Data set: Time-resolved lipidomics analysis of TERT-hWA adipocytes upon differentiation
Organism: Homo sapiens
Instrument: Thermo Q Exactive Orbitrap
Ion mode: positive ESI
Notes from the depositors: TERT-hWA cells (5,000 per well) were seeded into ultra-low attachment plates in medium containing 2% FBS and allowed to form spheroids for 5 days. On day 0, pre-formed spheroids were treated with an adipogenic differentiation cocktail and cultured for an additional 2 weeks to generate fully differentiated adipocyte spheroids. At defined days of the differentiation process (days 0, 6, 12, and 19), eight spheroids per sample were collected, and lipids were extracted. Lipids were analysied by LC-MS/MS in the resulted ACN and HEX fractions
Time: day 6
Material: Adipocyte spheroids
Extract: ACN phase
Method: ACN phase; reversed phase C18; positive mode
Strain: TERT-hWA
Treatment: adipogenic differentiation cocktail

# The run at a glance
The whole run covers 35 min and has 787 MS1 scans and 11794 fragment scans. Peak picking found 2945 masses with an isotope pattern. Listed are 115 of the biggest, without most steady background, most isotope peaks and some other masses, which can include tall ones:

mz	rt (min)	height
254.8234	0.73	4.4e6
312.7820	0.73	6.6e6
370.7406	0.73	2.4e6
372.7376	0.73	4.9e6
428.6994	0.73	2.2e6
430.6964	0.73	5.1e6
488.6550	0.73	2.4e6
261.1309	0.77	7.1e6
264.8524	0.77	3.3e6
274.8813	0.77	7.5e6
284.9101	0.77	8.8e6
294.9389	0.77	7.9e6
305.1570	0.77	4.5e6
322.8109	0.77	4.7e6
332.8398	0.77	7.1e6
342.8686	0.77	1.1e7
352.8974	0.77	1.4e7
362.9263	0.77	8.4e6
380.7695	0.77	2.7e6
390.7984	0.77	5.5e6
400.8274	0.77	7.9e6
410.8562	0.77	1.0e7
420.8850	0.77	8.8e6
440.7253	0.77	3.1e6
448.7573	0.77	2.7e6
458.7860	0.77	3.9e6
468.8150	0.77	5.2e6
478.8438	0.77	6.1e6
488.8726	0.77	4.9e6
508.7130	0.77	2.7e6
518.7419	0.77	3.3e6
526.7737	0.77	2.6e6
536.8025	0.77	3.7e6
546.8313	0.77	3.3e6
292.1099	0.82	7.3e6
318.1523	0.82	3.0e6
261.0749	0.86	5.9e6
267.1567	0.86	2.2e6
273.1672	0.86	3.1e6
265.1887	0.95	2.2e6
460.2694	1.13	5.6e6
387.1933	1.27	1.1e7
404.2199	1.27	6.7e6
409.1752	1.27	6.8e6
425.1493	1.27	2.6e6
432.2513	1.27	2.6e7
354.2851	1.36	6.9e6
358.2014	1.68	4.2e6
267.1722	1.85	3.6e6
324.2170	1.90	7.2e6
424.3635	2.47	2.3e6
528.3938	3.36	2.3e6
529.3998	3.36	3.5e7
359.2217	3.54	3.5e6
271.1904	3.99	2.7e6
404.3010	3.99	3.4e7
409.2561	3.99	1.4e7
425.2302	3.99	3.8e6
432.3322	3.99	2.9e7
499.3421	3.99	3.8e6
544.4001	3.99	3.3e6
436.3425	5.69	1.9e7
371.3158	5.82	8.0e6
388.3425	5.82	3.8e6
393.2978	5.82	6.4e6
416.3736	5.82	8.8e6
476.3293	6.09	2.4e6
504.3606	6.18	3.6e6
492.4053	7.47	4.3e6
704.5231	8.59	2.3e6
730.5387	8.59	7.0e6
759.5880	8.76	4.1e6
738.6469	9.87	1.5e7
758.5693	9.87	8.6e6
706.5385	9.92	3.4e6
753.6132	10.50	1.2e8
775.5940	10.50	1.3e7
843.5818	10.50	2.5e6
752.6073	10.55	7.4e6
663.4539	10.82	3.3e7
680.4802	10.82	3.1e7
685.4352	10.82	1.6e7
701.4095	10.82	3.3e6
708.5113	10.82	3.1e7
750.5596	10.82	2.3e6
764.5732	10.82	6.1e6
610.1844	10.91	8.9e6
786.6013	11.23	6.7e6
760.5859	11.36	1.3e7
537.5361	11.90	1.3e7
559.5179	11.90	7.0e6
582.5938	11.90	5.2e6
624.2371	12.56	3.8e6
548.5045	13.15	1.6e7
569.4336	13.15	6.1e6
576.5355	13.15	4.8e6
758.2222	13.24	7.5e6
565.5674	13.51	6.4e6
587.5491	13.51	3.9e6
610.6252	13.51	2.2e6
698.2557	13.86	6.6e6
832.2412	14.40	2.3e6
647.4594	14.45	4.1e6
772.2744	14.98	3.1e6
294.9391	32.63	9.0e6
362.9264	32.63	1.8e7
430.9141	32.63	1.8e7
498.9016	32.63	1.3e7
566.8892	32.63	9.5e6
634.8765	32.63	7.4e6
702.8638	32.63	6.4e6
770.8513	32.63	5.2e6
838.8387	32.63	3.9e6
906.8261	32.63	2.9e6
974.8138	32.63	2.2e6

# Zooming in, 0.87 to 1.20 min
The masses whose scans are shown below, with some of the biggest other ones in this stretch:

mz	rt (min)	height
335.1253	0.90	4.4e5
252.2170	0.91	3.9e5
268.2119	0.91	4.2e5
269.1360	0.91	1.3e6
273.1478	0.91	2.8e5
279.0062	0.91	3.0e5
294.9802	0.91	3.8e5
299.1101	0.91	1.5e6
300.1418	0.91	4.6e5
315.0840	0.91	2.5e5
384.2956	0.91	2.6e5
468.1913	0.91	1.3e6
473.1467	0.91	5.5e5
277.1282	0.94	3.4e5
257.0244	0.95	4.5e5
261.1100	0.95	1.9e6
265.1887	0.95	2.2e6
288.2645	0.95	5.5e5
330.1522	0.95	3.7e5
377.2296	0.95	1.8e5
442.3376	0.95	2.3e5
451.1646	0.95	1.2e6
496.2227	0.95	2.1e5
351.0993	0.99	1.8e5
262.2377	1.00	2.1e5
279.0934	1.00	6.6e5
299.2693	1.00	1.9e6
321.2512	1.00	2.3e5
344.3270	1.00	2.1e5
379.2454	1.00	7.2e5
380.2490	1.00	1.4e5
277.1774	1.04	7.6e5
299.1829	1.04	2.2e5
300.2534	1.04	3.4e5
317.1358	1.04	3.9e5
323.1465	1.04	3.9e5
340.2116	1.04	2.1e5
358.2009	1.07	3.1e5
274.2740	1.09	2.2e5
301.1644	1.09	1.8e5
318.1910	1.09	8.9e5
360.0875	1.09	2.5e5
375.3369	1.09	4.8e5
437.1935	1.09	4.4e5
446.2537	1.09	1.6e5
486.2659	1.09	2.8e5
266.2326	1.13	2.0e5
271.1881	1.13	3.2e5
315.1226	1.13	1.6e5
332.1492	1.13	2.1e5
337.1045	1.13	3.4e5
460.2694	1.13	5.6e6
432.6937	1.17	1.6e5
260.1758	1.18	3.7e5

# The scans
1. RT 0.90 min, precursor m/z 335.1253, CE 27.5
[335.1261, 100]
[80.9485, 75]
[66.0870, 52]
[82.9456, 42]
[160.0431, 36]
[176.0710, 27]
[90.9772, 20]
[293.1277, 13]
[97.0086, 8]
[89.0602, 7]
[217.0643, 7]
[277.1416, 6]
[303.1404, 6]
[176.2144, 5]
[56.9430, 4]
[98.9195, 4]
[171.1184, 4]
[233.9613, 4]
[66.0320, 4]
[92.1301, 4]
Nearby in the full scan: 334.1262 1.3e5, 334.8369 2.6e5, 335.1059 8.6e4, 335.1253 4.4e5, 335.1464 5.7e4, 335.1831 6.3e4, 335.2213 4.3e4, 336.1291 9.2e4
Ion formula C19H20NaO4+; adduct and structure open. Another ion of the same compound would help confirm this. Much of the strong signal is not assigned to this ion. The spectrum may be mixed.

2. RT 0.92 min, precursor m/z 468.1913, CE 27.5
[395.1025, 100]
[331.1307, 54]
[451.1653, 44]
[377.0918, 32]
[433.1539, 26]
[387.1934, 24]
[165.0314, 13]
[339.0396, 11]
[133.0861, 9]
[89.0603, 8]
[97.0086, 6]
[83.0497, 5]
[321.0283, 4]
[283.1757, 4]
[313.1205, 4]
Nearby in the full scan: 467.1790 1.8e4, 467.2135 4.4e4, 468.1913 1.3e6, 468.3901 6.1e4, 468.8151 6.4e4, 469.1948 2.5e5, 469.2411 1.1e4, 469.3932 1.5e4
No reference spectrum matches. No confident formula. Losses from the precursor: NH3 to 451.1653, H2O + NH3 to 433.1539. Fragments with one fitting formula: 133.0861 C6H13O3+, 89.0603 C4H9O2+.

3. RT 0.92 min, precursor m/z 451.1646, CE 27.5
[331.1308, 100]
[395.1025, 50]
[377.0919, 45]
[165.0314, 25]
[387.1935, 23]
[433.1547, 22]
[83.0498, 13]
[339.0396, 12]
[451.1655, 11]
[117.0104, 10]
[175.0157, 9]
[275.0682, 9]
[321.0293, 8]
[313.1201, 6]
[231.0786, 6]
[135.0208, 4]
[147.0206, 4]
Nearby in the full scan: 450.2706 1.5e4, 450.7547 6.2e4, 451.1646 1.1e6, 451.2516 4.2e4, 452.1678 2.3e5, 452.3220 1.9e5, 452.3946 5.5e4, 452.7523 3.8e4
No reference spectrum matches. Candidate ion formulas, none certain: C19H33O8P2+ 0.88. If right, neutral C19H32O8P2, [M+H]+. Assuming C19H33O8P2+: fragment formulas: 433.1547 C19H31O7P2+, 395.1025 C15H25O8P2+, 377.0919 C15H23O7P2+, 339.0396 C11H17O8P2+, 321.0293 C11H15O7P2+, 313.1201 C15H22O5P+, 231.0786 C10H16O4P+, 175.0157 C6H8O4P+, 165.0314 C5H10O4P+, 147.0206 C5H8O3P+, 135.0208 C4H8O3P+, 83.0498 C5H7O+. Losses from the precursor: H2O to 433.1547, C4H8 to 395.1025.

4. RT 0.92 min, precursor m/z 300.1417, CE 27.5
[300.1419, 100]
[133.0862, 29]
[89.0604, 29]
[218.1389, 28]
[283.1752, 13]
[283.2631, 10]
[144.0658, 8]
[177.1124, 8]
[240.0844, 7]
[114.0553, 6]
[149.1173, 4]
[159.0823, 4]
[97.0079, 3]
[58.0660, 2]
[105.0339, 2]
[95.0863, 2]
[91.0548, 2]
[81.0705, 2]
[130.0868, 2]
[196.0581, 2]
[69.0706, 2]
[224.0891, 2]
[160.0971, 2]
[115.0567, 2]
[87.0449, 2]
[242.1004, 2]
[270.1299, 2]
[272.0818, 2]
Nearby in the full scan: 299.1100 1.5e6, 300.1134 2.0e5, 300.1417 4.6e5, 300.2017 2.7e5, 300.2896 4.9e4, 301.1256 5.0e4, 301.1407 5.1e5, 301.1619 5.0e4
Ion formula probably C12H23NNaO6+. Another ion of the same compound would help confirm this. The spectrum may be mixed.
Annotated peaks: 58.0660 C3H8N+; 69.0706 C5H9+; 81.0705 C6H9+; 87.0449 C4H7O2+; 89.0604 C4H9O2+; 91.0548 C7H7+; 95.0863 C7H11+; 105.0339 C7H5O+; 114.0553 C5H8NO2+; 130.0868 C6H12NO2+; 133.0862 C6H13O3+; 144.0658 C6H10NO3+; 149.1173 C7H17O3+; 160.0971 C7H14NO3+; 177.1124 C8H17O4+; 196.0581 C7H11NNaO4+; 218.1389 C10H20NO4+; 224.0891 C9H15NNaO4+; 240.0844 C9H15NNaO5+; 242.1004 C9H17NNaO5+; 300.1419 C12H23NNaO6+ (precursor)

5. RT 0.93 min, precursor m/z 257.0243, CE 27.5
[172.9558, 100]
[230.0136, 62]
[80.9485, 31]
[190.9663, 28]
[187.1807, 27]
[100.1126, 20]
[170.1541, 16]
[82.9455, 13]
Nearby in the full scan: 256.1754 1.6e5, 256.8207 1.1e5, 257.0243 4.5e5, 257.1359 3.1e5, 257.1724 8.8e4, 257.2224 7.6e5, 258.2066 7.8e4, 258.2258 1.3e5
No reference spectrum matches. No confident formula. Losses from the precursor: HCN to 230.0136. The spectrum may be mixed.

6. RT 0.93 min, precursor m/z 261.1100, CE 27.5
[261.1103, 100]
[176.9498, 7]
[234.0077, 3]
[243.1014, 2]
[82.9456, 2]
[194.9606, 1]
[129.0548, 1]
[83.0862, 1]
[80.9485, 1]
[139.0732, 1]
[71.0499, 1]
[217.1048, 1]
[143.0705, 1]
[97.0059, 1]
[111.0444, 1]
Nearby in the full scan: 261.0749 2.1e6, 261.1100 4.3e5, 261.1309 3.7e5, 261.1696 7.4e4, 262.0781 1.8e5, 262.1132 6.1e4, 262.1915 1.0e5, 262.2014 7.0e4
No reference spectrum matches. No confident formula. Fragments with one fitting formula: 143.0705 C7H11O3+, 129.0548 C6H9O3+, 111.0444 C6H7O2+. The spectrum may be mixed.

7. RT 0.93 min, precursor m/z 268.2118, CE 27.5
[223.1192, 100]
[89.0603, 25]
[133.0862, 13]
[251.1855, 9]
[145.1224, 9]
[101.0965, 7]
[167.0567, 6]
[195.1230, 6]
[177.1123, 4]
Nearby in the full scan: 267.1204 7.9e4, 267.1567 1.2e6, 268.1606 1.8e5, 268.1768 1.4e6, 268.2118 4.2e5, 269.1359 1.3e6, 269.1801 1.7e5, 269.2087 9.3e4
Ion formula C12H30NO5+; adduct and structure open. Much of the strong signal is not assigned to this ion. The spectrum may be mixed.

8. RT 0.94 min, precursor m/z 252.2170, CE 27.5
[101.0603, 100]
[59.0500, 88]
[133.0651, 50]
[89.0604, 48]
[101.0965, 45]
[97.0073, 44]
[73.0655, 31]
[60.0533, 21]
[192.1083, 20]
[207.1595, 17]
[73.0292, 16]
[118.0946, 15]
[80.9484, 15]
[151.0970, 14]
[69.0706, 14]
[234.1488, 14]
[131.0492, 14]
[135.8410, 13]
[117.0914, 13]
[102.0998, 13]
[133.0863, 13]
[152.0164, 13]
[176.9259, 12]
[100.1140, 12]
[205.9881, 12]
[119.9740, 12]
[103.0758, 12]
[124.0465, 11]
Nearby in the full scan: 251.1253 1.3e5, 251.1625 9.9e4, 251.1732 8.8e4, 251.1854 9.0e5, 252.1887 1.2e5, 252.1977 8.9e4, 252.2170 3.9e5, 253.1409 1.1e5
C12H30NO4+; most likely C12H26O4 as [M+NH4]+. No structure assigned. Likely class: Organooxygen compounds. This scan alone may not settle the call.
Annotated peaks: 59.0500 C3H7O+; 69.0706 C5H9+; 73.0292 C3H5O2+; 73.0655 C4H9O+; 89.0604 C4H9O2+; 101.0603 C5H9O2+; 101.0965 C6H13O+; 103.0758 C5H11O2+; 117.0914 C6H13O2+; 133.0863 C6H13O3+; 151.0970 C6H15O4+; 207.1595 C10H23O4+

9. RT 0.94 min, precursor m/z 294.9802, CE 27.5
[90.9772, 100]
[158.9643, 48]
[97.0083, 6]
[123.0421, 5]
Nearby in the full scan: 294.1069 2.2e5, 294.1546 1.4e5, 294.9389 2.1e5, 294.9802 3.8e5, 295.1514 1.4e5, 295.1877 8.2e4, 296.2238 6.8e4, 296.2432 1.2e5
Reads as inorganic or metal-containing ion. The spectrum may be mixed.

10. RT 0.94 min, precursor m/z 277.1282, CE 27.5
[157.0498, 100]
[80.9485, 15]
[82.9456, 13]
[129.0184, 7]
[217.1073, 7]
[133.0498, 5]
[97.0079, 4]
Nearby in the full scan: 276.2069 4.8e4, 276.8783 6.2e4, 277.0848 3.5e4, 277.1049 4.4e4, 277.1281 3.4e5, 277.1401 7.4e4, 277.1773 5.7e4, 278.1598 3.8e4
[M+H]+ of C12H20O7, probably Triethyl citrate, CCOC(=O)CC(O)(CC(=O)OCC)C(=O)OCC. Likely class: Carboxylic acids and derivatives.
Chance of each structure for C12H20O7 [M+H]+: Triethyl citrate, CCOC(=O)CC(O)(CC(=O)OCC)C(=O)OCC 87%; other 13%
Annotated peaks: 129.0184 C5H5O4+; 133.0498 C5H9O4+; 157.0498 C7H9O4+; 217.1073 C10H17O5+

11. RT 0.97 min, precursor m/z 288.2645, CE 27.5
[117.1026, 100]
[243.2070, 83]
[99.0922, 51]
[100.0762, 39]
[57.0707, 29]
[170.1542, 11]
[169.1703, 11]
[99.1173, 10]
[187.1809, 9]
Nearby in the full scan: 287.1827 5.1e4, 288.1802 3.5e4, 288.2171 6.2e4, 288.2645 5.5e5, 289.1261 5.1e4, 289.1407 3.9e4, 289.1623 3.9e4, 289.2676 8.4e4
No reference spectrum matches. Candidate ion formulas, none certain: C15H34N3O2+ 0.71. If right, neutral C15H33N3O2, [M+H]+. Assuming C15H34N3O2+: fragments: 243.2070 C13H27N2O2+, 187.1809 C10H23N2O+, 170.1542 C10H20NO+, 169.1703 C10H21N2+, 117.1026 C5H13N2O+, 100.0762 C5H10NO+, 99.1173 C7H15+, 99.0922 C5H11N2+, 57.0707 C4H9+. Losses from the precursor: C2H7N to 243.2070.

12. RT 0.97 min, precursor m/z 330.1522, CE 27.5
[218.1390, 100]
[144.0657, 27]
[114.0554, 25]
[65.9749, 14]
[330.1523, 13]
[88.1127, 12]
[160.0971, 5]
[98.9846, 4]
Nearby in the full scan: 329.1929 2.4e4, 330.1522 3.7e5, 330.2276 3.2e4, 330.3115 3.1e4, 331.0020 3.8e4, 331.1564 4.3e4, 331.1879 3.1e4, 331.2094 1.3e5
Ion formula probably C13H25NNaO7+. Another ion of the same compound would help confirm this.
Annotated peaks: 88.1127 C5H14N+; 114.0554 C5H8NO2+; 144.0657 C6H10NO3+; 160.0971 C7H14NO3+; 218.1390 C10H20NO4+; 330.1523 C13H25NNaO7+ (precursor)

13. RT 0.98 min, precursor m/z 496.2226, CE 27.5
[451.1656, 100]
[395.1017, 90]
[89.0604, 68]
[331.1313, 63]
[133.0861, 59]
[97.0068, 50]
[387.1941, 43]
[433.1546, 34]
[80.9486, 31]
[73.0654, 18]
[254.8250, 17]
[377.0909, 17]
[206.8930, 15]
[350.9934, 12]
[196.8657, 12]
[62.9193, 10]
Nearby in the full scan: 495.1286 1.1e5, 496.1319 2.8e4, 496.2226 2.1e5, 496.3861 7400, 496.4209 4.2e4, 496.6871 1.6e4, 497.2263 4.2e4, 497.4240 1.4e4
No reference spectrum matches. No confident formula. Losses from the precursor: C2H7N to 451.1656. Fragments with one fitting formula: 133.0861 C6H13O3+, 89.0604 C4H9O2+. Often a marker: 133.0861 (polyethylene glycol unit), 89.0604 (polyethylene glycol unit); isomers are possible.

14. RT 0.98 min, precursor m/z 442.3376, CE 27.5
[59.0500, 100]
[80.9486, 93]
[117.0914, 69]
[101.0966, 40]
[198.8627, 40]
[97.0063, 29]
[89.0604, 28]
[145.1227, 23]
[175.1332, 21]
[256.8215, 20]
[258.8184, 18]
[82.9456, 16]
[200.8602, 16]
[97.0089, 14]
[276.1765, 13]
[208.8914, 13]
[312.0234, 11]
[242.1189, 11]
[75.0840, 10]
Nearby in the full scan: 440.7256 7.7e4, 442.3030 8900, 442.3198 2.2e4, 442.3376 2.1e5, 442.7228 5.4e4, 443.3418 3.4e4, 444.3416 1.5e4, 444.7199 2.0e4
Tentatively PPG (7), CC(O)COC(C)COC(C)COC(C)COC(C)COC(C)COC(C)CO (C21H44O8, [M+NH4]+).

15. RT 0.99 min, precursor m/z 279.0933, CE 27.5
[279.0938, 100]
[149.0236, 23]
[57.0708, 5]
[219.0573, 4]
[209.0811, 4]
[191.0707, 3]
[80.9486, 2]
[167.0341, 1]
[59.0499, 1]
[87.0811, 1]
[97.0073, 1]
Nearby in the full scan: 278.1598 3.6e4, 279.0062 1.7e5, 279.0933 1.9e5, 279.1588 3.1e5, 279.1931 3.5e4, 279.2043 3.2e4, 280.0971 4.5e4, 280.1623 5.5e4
Ion formula probably C18H16OP+. The spectrum may be mixed.

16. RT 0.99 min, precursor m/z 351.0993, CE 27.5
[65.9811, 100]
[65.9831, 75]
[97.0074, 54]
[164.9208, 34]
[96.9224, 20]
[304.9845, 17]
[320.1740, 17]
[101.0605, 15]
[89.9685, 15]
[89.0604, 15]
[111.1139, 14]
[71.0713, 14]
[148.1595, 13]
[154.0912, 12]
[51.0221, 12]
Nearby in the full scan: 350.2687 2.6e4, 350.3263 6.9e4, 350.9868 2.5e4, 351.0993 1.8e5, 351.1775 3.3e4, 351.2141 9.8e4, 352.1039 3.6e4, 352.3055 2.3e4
Ion formula probably C19H20KO4+. Another ion of the same compound would help confirm this. The spectrum may be mixed.

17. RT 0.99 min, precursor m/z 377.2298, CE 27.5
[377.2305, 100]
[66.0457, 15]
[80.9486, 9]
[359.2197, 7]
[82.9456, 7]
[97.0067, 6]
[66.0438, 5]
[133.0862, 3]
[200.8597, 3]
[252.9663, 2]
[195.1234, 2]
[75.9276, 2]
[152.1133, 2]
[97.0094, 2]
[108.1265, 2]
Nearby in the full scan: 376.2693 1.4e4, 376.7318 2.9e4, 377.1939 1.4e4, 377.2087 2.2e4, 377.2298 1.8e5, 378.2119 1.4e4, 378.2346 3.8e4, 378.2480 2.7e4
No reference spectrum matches. No confident formula. Losses from the precursor: H2O to 359.2197. Fragments with one fitting formula: 133.0862 C6H13O3+. Often a marker: 133.0862 (polyethylene glycol unit); isomers are possible.

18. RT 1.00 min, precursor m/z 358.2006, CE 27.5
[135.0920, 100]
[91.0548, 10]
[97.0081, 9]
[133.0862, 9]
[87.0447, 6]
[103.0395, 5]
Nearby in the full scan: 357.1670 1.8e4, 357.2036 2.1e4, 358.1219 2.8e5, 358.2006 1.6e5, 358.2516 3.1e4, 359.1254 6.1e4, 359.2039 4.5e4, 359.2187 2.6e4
Ion formula probably C21H28NO4+. This scan alone may not settle the call. The spectrum may be mixed.

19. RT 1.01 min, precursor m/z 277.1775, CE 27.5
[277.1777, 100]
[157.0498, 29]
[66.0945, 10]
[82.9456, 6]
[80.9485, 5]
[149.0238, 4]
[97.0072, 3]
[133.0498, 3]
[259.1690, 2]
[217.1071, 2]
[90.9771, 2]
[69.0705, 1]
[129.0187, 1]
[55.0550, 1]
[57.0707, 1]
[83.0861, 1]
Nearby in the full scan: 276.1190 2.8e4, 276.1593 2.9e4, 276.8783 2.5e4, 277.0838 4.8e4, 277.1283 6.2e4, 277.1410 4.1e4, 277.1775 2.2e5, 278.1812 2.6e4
Ion formula C15H26NaO3+; adduct and structure open. Another ion of the same compound would help confirm this. The spectrum may be mixed.

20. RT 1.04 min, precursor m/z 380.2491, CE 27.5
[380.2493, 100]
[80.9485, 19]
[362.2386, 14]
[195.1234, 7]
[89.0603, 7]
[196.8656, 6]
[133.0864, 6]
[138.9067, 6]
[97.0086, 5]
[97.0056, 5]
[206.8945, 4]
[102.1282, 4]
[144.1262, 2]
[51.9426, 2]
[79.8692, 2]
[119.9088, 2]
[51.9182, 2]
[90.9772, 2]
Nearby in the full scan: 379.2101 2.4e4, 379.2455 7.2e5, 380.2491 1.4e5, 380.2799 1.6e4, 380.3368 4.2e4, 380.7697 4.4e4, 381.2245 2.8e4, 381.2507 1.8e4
Ion formula C20H36NaO5+; adduct and structure open. What was isolated is the M+1 isotope of that ion.

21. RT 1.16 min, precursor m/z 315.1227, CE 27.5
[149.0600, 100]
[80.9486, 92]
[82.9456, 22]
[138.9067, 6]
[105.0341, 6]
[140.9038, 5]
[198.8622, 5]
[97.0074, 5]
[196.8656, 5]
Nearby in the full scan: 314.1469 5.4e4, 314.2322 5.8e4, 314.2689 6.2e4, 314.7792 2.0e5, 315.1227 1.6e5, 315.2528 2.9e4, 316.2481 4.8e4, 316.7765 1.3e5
Tentatively Diethylene glycol dibenzoate, O=C(OCCOCCOC(=O)c1ccccc1)c1ccccc1 (C18H18O5, [M+H]+). Much of the strong signal is not assigned to this ion. The spectrum may be mixed.

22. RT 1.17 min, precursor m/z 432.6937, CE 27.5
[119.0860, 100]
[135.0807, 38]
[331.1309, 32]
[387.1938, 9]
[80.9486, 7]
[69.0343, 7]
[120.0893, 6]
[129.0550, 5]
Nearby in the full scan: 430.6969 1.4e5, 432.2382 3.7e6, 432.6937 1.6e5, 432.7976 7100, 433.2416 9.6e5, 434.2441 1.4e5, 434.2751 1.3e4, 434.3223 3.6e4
Reads as inorganic or metal-containing ion. This scan alone may not settle the call. The spectrum may be mixed.

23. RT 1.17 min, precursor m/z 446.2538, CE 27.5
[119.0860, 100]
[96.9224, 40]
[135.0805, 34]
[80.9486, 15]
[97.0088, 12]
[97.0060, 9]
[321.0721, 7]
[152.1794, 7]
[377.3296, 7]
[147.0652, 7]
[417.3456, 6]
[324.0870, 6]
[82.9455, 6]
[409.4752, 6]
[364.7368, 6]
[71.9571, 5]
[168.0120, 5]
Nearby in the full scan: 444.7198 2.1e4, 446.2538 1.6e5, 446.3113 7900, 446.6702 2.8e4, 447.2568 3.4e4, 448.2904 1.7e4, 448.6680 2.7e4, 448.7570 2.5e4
C25H36NO6+; most likely C25H32O6 as [M+NH4]+. No structure assigned. This scan alone may not settle the call.
Chance of each structure for C25H32O6 [M+NH4]+: Cc1ccc(C2OC(C(O)CO)C3OC(c4ccc(C)c(C)c4)OC(C)C3O2)cc1C 12%; Cc1ccc(C2OC3COC(c4ccc(C(C)C)cc4)OC3C(C(O)CO)O2)cc1C 8%; Cc1ccc(C2OCC3OC(c4ccc(C(C)C)cc4)OC(C(O)CO)C3O2)cc1C 5%; other 75%
Annotated peaks: 119.0860 C9H11+; 135.0805 C9H11O+; 147.0652 C6H11O4+

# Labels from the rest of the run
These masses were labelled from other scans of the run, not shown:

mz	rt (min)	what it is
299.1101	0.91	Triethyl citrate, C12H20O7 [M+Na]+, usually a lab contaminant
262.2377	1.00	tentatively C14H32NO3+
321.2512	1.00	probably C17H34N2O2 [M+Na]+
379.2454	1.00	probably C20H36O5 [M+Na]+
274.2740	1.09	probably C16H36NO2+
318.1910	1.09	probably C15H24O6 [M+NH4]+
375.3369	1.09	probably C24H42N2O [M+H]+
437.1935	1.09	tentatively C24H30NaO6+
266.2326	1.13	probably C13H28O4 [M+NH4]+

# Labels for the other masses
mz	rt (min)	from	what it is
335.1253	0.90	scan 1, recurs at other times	probably C19H20NaO4+ (the spectrum may be mixed) (perhaps background, or a peak's tail)
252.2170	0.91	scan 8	probably C12H26O4 [M+NH4]+
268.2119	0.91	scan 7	probably C12H30NO5+ (the spectrum may be mixed)
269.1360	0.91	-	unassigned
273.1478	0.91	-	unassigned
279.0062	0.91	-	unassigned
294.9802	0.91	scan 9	probably an inorganic or metal-containing ion
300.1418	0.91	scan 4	tentatively C12H23NNaO6+ (the spectrum may be mixed)
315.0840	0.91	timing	probably [M+K]+ of the molecule that gives 299.1101 (Triethyl citrate), usually a lab contaminant
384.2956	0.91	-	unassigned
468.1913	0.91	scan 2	unassigned
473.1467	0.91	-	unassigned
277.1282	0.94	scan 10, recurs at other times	likely Triethyl citrate, C12H20O7 [M+H]+, usually a lab contaminant (perhaps background, or a peak's tail)
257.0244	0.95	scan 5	unassigned
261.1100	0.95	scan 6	unassigned
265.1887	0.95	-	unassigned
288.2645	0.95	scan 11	unassigned
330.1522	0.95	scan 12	tentatively C13H25NNaO7+
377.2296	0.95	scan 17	unassigned
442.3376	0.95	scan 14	tentatively PPG (7), C21H44O8 [M+NH4]+, usually a lab contaminant
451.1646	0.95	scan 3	unassigned
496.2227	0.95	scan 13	unassigned
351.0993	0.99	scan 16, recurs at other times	tentatively C19H20KO4+ (the spectrum may be mixed) (perhaps background, or a peak's tail)
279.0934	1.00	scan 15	tentatively C18H16OP+ (the spectrum may be mixed)
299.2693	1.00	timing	probably [M+H]+ of the molecule that gives 321.2512 (C17H34N2O2)
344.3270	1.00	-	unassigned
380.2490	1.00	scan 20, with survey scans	probably an isotope peak of 379.2454
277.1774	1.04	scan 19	probably C15H26NaO3+ (the spectrum may be mixed)
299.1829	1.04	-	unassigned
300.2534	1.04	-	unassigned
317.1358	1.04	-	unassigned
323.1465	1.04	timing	probably [M+Na]+ of the molecule that gives 318.1910 (C15H24O6)
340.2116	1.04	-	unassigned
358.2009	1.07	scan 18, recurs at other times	tentatively C21H28NO4+ (the spectrum may be mixed) (perhaps background, or a peak's tail)
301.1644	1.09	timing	probably [M+H]+ of the molecule that gives 318.1910 (C15H24O6)
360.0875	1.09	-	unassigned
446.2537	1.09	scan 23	probably C25H32O6 [M+NH4]+
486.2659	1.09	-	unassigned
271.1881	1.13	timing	probably [M+Na]+ of the molecule that gives 266.2326 (C13H28O4)
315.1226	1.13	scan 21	tentatively Diethylene glycol dibenzoate, C18H18O5 [M+H]+ (the spectrum may be mixed), usually a lab contaminant
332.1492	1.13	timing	probably [M+NH4]+ of the molecule that gives 315.1226 (tentatively Diethylene glycol dibenzoate), usually a lab contaminant
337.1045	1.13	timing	probably [M+Na]+ of the molecule that gives 315.1226 (tentatively Diethylene glycol dibenzoate), usually a lab contaminant
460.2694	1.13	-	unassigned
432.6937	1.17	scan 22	probably an inorganic or metal-containing ion
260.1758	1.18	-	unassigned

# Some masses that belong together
- At 0.91 min, 2 masses probably come from one molecule, Triethyl citrate (C12H20O7), usually a lab contaminant: 299.1101 [M+Na]+ and 315.0840 [M+K]+.
- At 1.00 min, 2 masses probably come from one molecule, C17H34N2O2: 321.2512 [M+Na]+ and 299.2693 [M+H]+.
- At 1.09 min, 3 masses probably come from one molecule, C15H24O6: 318.1910 [M+NH4]+, 301.1644 [M+H]+ and 323.1465 [M+Na]+.
- At 1.13 min, 3 masses probably come from one molecule, tentatively Diethylene glycol dibenzoate (C18H18O5), usually a lab contaminant: 315.1226 [M+H]+, 337.1045 [M+Na]+ and 332.1492 [M+NH4]+.
- At 1.13 min, 2 masses probably come from one molecule, C13H28O4: 266.2326 [M+NH4]+ and 271.1881 [M+Na]+.